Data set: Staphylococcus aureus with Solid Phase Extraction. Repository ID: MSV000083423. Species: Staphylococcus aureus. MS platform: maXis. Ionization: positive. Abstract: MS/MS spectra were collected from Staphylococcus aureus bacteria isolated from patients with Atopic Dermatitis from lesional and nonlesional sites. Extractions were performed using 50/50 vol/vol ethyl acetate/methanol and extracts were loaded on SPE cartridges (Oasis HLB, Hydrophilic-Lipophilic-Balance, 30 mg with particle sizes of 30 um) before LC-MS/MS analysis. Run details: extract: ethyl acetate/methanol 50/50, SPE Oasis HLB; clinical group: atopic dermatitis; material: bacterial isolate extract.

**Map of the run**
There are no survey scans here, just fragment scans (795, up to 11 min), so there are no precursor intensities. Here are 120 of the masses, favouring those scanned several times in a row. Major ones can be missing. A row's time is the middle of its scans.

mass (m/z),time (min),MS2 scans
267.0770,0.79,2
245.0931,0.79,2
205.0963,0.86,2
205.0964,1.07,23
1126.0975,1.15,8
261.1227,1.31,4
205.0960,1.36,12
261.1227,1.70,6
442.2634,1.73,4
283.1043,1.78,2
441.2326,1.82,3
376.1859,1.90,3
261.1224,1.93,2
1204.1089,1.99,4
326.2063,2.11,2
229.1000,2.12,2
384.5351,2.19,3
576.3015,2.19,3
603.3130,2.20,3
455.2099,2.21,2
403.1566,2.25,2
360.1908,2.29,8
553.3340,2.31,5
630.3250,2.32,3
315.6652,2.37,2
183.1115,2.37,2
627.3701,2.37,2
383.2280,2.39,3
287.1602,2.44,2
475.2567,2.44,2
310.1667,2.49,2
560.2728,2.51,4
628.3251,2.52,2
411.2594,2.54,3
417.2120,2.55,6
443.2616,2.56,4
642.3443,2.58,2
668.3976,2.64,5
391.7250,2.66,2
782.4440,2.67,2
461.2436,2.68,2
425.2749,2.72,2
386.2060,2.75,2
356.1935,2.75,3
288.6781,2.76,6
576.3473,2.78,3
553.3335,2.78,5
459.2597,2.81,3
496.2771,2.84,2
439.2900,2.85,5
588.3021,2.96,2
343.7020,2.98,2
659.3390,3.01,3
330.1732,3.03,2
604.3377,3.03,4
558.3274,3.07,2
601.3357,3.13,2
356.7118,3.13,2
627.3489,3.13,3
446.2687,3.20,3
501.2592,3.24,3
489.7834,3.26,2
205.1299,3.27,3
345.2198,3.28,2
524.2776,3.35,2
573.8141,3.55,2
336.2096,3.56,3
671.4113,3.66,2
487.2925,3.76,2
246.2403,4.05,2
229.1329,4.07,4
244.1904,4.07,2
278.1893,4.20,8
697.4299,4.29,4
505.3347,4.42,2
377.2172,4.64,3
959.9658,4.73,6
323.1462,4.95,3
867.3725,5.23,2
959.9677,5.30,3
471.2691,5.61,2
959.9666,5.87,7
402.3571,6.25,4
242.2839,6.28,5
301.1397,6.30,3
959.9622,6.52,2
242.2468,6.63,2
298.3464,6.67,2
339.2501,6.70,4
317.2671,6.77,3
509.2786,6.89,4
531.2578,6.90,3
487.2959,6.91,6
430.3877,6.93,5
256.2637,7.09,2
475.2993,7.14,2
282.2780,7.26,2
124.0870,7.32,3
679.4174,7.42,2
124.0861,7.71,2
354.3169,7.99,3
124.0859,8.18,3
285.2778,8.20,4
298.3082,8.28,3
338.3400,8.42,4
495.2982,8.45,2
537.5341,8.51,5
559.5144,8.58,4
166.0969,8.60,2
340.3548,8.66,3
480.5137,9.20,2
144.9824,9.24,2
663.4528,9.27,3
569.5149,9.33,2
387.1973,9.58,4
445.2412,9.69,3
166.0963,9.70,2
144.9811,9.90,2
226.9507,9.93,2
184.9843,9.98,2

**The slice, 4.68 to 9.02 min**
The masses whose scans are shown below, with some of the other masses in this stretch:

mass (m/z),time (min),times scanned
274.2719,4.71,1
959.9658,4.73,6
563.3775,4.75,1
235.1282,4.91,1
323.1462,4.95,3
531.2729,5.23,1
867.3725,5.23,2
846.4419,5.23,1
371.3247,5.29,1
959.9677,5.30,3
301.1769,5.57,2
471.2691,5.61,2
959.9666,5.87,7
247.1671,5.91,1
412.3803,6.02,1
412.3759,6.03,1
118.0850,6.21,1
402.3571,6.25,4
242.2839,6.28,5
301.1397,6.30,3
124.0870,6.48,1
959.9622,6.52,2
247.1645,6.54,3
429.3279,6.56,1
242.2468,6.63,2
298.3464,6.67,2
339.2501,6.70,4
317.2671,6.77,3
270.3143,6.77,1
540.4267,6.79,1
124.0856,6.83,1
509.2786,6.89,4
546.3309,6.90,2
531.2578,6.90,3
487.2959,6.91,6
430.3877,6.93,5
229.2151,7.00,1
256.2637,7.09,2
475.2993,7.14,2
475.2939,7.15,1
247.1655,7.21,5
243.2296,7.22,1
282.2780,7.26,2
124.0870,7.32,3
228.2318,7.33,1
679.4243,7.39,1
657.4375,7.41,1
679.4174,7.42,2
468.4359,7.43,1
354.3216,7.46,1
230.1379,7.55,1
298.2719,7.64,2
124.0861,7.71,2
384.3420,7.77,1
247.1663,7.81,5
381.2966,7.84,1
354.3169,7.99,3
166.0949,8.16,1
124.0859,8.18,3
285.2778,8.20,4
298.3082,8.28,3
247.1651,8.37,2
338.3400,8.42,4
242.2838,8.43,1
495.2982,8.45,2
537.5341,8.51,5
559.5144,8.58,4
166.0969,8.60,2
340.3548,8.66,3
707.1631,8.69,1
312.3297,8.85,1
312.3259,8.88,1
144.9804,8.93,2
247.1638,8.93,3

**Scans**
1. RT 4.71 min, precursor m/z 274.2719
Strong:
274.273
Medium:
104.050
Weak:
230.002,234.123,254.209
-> Best ion formula, uncertain: C16H36NO2+. A better scan would help confirm this.

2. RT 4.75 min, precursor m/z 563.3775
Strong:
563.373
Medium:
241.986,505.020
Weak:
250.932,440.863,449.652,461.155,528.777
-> Best ion formula, uncertain: C27H56NaO10+. Another ion of the same compound would help confirm this.

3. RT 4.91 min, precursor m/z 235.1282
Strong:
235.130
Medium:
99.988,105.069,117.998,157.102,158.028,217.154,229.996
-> The ion is C12H20NaO3+. Another ion of the same compound would help confirm this.

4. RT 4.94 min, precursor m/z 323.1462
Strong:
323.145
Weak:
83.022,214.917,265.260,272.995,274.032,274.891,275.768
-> Best ion formula, uncertain: C15H24NaO6+. A better scan would help confirm this.

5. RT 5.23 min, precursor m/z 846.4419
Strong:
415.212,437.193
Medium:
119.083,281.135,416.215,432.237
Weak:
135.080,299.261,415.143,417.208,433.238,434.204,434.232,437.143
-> Best ion formula, uncertain: C48H64NO12+. Another ion of the same compound would help confirm this.

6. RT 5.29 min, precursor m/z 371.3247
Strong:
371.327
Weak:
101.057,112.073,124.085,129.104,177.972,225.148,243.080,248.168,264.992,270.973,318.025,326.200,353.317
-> The ion is C21H43N2O3+. A better scan would help confirm this.

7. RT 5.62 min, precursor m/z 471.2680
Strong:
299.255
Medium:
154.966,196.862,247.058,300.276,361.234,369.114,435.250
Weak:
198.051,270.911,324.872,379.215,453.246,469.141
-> Precursor loses 2 H2O to 435.250. Probably LPG 15:0, C21H43O9P, as [M+H]+. A better scan would help confirm this.

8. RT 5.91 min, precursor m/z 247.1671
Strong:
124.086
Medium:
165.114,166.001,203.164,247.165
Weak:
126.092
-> Best ion formula, uncertain: C12H19N6+. A better scan would help confirm this.

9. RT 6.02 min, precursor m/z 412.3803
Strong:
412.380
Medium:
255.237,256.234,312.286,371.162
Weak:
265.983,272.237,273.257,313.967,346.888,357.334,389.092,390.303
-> Best ion formula, uncertain: C25H50NO3+. A better scan would help confirm this.

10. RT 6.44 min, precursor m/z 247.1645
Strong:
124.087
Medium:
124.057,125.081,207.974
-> Best ion formula, uncertain: C12H19N6+. A better scan would help confirm this.

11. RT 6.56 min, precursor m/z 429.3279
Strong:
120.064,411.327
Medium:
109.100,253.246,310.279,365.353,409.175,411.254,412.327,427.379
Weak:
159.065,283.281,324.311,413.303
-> Best ion formula, uncertain: C23H45N2O5+. A better scan would help confirm this. Some main peaks are unassigned, so the spectrum may be mixed.

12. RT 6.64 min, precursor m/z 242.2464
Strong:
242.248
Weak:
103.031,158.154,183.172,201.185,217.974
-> Precursor loses C3H9N to 183.172. Best ion formula, uncertain: C15H32NO+. A better scan would help confirm this.

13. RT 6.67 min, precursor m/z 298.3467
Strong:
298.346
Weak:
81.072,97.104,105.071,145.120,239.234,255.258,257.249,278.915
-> Best ion formula, uncertain: C20H44N+. A better scan would help confirm this.

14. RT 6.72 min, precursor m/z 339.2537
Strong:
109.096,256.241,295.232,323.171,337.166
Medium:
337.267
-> Best ion formula, uncertain: C18H36NaO4+. Another ion of the same compound would help confirm this.

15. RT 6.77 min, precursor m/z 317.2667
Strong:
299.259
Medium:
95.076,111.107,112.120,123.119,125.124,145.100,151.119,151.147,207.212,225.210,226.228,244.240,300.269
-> Assigned product ions: 299.259 C18H35O3+, 207.212 C15H27+, 151.147 C11H19+, 145.100 C11H13+. Best ion formula, uncertain: C18H37O4+.

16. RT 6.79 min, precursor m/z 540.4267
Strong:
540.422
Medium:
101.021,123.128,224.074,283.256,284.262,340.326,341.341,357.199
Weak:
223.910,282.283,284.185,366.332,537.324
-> Best ion formula, uncertain: C31H58NO6+. A better scan would help confirm this.

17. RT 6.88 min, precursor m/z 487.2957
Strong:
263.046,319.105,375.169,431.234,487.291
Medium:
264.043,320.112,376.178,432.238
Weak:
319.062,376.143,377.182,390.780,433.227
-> Precursor loses C4H8 to 431.234. [M+H]+ of C29H43O4P; best candidate, uncertain: CC(C)(C)c1cc2c(c(C(C)(C)C)c1)OP(=O)(O)Oc1c(cc(C(C)(C)C)cc1C(C)(C)C)C2.
Possible structures for C29H43O4P [M+H]+ (probability):
  CC(C)(C)c1cc2c(c(C(C)(C)C)c1)OP(=O)(O)Oc1c(cc(C(C)(C)C)cc1C(C)(C)C)C2 55%
  COP1(=O)Oc2c(cc(C(C)(C)C)cc2C(C)(C)C)-c2cc(C(C)(C)C)cc(C(C)(C)C)c2O1 3%
  CC(C)(C)c1cc(C(C)(C)C)c2cc1Cc1cc(c(C(C)(C)C)cc1C(C)(C)C)OP(=O)(O)O2 3%
  not listed 39%

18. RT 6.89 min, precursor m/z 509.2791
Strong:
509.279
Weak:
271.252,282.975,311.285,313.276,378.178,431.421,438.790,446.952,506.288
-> Comes out with scan 17, and together they fit one molecule, C29H43O4P, as [M+H]+ there and [M+Na]+ here. That would make the ion C29H43NaO4P+.

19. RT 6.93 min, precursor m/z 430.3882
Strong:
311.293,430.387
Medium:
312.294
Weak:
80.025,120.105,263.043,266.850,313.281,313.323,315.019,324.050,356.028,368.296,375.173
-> Best ion formula, uncertain: C25H52NO4+. A better scan would help confirm this.

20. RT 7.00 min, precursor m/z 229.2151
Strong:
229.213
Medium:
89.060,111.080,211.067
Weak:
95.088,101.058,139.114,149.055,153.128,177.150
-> Assigned ions: 111.080 C7H11O+, 101.058 C5H9O2+. Ion C14H29O2+, likely [M+H]+ of C14H28O2; structure open.

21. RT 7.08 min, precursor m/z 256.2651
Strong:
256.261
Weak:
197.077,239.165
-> Best ion formula, uncertain: C16H34NO+. A better scan would help confirm this.

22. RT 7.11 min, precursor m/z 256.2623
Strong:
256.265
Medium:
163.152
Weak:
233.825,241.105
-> Best ion formula, uncertain: C16H34NO+. A better scan would help confirm this.

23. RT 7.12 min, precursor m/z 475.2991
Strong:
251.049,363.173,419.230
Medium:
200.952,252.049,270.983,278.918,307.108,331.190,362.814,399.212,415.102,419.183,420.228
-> Peaks explained: 419.230 C24H36O4P+, 363.173 C20H28O4P+, 307.108 C16H20O4P+. Best ion formula, uncertain: C28H44O4P+.

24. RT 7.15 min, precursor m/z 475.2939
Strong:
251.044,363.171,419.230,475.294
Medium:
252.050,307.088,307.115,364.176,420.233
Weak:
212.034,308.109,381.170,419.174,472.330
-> Precursor loses C4H8 to 419.230. Best ion formula, uncertain: C28H44O4P+. A better scan would help confirm this.
Possible structures for C28H43O4P [M+H]+ (probability):
  bis(2,4-ditert-butylphenyl) hydrogen phosphate, CC(C)(C)c1ccc(OP(=O)(O)Oc2ccc(C(C)(C)C)cc2C(C)(C)C)c(C(C)(C)C)c1 8%
  CC(C)(C)CC(C)(C)c1ccc(OP(=O)(O)Oc2ccc(C(C)(C)CC(C)(C)C)cc2)cc1 6%
  not listed 86%

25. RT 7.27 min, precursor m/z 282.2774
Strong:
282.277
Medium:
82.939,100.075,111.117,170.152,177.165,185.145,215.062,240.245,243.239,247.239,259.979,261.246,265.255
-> Precursor loses H2O + NH3 to 247.239. Assigned ions: 247.239 C18H31+, 100.075 C5H10NO+. Best ion formula, uncertain: C18H36NO+.

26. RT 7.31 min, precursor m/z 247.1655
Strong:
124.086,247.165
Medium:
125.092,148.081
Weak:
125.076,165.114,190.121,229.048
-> Peaks explained: 165.114 C8H13N4+, 124.086 C6H10N3+. Best ion formula, uncertain: C12H19N6+.

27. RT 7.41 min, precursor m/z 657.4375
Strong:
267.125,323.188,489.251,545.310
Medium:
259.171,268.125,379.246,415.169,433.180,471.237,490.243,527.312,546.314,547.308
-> [M+H]+ of C39H60O8; best candidate, uncertain: CC(C)(C)c1cc(CCC(=O)OCC(CO)(CO)COC(=O)CCc2cc(C(C)(C)C)c(O)c(C(C)(C)C)c2)cc(C(C)(C)C)c1O. A better scan would help confirm this.
Possible structures for C39H60O8 [M+H]+ (probability):
  CC(C)(C)c1cc(CCC(=O)OCC(CO)(CO)COC(=O)CCc2cc(C(C)(C)C)c(O)c(C(C)(C)C)c2)cc(C(C)(C)C)c1O 52%
  CC(C)(C)c1cc(CCC(=O)OCC(C)(COC(=O)CCc2cc(C(C)(C)C)c(O)c(C(C)(C)C)c2)C(O)O)cc(C(C)(C)C)c1O 3%
  not listed 45%

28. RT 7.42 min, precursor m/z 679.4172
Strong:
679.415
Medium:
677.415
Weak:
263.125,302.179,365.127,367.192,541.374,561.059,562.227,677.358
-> Elutes with scan 27, and together they fit one molecule, C39H60O8, as [M+H]+ there and [M+Na]+ here. So this ion is probably C39H60NaO8+.

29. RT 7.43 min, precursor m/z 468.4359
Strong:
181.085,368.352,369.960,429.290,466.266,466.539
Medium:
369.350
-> Best ion formula, uncertain: C29H58NO3+. A better scan would help confirm this.

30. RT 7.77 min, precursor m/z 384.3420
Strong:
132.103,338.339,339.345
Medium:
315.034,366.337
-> Precursor loses CH2O2 to 338.339. Ion C23H46NO3+, likely [M+H]+ of C23H45NO3; structure open. A better scan would help confirm this.

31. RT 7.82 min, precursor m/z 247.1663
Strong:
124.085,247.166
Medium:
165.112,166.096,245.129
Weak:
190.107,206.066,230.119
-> The ion is C12H19N6+. A better scan would help confirm this.

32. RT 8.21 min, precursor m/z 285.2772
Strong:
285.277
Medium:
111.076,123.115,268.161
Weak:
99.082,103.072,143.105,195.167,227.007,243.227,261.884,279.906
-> Best ion formula, uncertain: C18H37O2+. A better scan would help confirm this.

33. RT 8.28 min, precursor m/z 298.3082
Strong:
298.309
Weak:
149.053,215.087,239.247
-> Best ion formula, uncertain: C19H40NO+.

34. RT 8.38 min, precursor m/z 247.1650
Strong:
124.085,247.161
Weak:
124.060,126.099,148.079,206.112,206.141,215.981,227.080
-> The ion is C12H19N6+. A better scan would help confirm this.

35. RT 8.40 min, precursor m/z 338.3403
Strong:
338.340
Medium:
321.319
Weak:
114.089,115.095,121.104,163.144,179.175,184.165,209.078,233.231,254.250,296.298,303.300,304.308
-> Best ion formula, uncertain: C22H44NO+.

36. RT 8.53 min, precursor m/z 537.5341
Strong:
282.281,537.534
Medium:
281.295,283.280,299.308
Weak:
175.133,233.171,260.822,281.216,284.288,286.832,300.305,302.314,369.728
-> Ion C34H69N2O2+, likely [M+H]+ of C34H68N2O2; structure open. A better scan would help confirm this.
Possible structures for C34H68N2O2 [M+H]+ (probability):
  N-[2-(hexadecanoylamino)ethyl]hexadecanamide, CCCCCCCCCCCCCCCC(=O)NCCNC(=O)CCCCCCCCCCCCCCC 45%
  not listed 55%

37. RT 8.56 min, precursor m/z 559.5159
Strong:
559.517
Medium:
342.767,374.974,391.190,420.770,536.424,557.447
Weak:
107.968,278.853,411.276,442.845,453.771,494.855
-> Elutes with scan 36, and the two masses fit one molecule, C34H68N2O2, as [M+H]+ there and [M+Na]+ here. That would make the ion C34H68N2NaO2+.

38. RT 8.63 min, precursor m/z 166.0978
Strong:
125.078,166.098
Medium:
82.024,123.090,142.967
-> Best ion formula, uncertain: C8H12N3O+. A better scan would help confirm this.

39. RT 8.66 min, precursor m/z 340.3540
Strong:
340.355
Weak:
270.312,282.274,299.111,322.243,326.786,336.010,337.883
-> Best ion formula, uncertain: C22H46NO+. A better scan would help confirm this.

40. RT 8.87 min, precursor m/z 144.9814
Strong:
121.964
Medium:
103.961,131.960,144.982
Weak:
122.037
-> Best ion formula, uncertain: C2H7ClO3P+. Some main peaks are unassigned, so the spectrum may be mixed.

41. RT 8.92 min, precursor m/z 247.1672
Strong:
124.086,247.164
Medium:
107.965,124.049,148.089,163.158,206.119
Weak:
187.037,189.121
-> Best ion formula, uncertain: C12H19N6+. A better scan would help confirm this.

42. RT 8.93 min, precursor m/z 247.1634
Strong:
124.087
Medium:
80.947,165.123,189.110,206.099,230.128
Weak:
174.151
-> Best ion formula, uncertain: C12H19N6+. A better scan would help confirm this.

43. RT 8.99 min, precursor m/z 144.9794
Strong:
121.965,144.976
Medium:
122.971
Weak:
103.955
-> Likely inorganic or metal-containing ion.

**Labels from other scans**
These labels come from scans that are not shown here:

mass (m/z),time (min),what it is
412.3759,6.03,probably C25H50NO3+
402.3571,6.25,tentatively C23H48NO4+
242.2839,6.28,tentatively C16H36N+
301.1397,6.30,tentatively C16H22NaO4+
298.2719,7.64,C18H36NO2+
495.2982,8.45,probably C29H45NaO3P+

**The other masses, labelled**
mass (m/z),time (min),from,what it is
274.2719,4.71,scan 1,tentatively C16H36NO2+
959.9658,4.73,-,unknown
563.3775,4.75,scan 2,tentatively C27H56NaO10+
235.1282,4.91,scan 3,probably C12H20NaO3+
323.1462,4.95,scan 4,tentatively C15H24NaO6+
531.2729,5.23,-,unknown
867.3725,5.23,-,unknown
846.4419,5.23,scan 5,tentatively C48H64NO12+
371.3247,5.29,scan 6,probably C21H43N2O3+
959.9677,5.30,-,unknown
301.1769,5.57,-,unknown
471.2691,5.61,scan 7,"likely LPG 15:0, C21H43O9P [M+H]+"
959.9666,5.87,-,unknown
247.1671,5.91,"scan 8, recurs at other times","tentatively C12H19N6+ (perhaps background, or a peak's tail)"
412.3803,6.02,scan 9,tentatively C25H50NO3+
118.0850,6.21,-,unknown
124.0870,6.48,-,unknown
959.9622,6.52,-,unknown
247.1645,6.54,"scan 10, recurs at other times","tentatively C12H19N6+ (perhaps background, or a peak's tail)"
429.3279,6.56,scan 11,tentatively C23H45N2O5+ (the spectrum may be mixed)
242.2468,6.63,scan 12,tentatively C15H32NO+
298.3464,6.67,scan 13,tentatively C20H44N+
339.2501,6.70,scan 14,tentatively C18H36NaO4+
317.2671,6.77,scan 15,tentatively C18H37O4+
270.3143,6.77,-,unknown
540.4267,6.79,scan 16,tentatively C31H58NO6+
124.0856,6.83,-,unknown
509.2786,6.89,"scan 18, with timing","probably [M+Na]+ of the molecule that gives 487.2959 (C29H43O4P), usually a lab contaminant"
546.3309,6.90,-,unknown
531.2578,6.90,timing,"probably [M+2Na-H]+ of the molecule that gives 487.2959 (C29H43O4P), usually a lab contaminant"
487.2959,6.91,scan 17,"tentatively CC(C)(C)c1cc2c(c(C(C)(C)C)c1)OP(=O)(O)Oc1c(cc(C(C)(C)C)cc1C(C)(C)C)C2, C29H43O4P [M+H]+, usually a lab contaminant"
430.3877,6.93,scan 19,tentatively C25H52NO4+
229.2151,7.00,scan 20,probably C14H28O2 [M+H]+
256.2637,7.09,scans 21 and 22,tentatively C16H34NO+
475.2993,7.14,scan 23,tentatively C28H44O4P+
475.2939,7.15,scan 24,tentatively C28H44O4P+
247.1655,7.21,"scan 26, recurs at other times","tentatively C12H19N6+ (perhaps background, or a peak's tail)"
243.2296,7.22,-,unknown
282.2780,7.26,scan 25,tentatively C18H36NO+
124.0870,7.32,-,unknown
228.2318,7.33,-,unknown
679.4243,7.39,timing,"probably [M+Na]+ of the molecule that gives 657.4375 (C39H60O8), usually a lab contaminant"
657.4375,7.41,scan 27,"tentatively CC(C)(C)c1cc(CCC(=O)OCC(CO)(CO)COC(=O)CCc2cc(C(C)(C)C)c(O)c(C(C)(C)C)c2)cc(C(C)(C)C)c1O, C39H60O8 [M+H]+, usually a lab contaminant"
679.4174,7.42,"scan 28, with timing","probably [M+Na]+ of the molecule that gives 657.4375 (C39H60O8), usually a lab contaminant"
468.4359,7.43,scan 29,tentatively C29H58NO3+
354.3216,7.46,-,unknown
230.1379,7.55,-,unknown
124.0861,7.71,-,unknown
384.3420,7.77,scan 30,probably C23H45NO3 [M+H]+
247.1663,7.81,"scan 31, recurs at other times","probably C12H19N6+ (perhaps background, or a peak's tail)"
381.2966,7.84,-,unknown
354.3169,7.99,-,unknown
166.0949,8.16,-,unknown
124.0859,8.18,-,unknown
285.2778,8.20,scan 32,tentatively C18H37O2+
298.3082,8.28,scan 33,tentatively C19H40NO+
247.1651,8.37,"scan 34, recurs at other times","probably C12H19N6+ (perhaps background, or a peak's tail)"
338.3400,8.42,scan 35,tentatively C22H44NO+
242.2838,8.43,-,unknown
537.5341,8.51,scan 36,probably C34H68N2O2 [M+H]+
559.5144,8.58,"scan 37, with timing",probably [M+Na]+ of the molecule that gives 537.5341 (C34H68N2O2)
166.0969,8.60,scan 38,tentatively C8H12N3O+
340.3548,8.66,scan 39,tentatively C22H46NO+
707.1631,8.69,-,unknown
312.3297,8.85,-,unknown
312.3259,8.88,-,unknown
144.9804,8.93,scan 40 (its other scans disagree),tentatively C2H7ClO3P+ (the spectrum may be mixed)
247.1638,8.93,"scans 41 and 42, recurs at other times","tentatively C12H19N6+ (perhaps background, or a peak's tail)"

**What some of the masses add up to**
- At 6.91 min, 3 masses probably come from one molecule, tentatively CC(C)(C)c1cc2c(c(C(C)(C)C)c1)OP(=O)(O)Oc1c(cc(C(C)(C)C)cc1C(C)(C)C)C2 (C29H43O4P), usually a lab contaminant: 487.2959 [M+H]+, 509.2786 [M+Na]+ and 531.2578 [M+2Na-H]+.
- At 7.41 min, 3 masses probably come from one molecule, tentatively CC(C)(C)c1cc(CCC(=O)OCC(CO)(CO)COC(=O)CCc2cc(C(C)(C)C)c(O)c(C(C)(C)C)c2)cc(C(C)(C)C)c1O (C39H60O8), usually a lab contaminant: 657.4375 [M+H]+, 679.4174 [M+Na]+ and 679.4243 [M+Na]+.
- At 8.51 min, 2 masses probably come from one molecule, C34H68N2O2: 537.5341 [M+H]+ and 559.5144 [M+Na]+.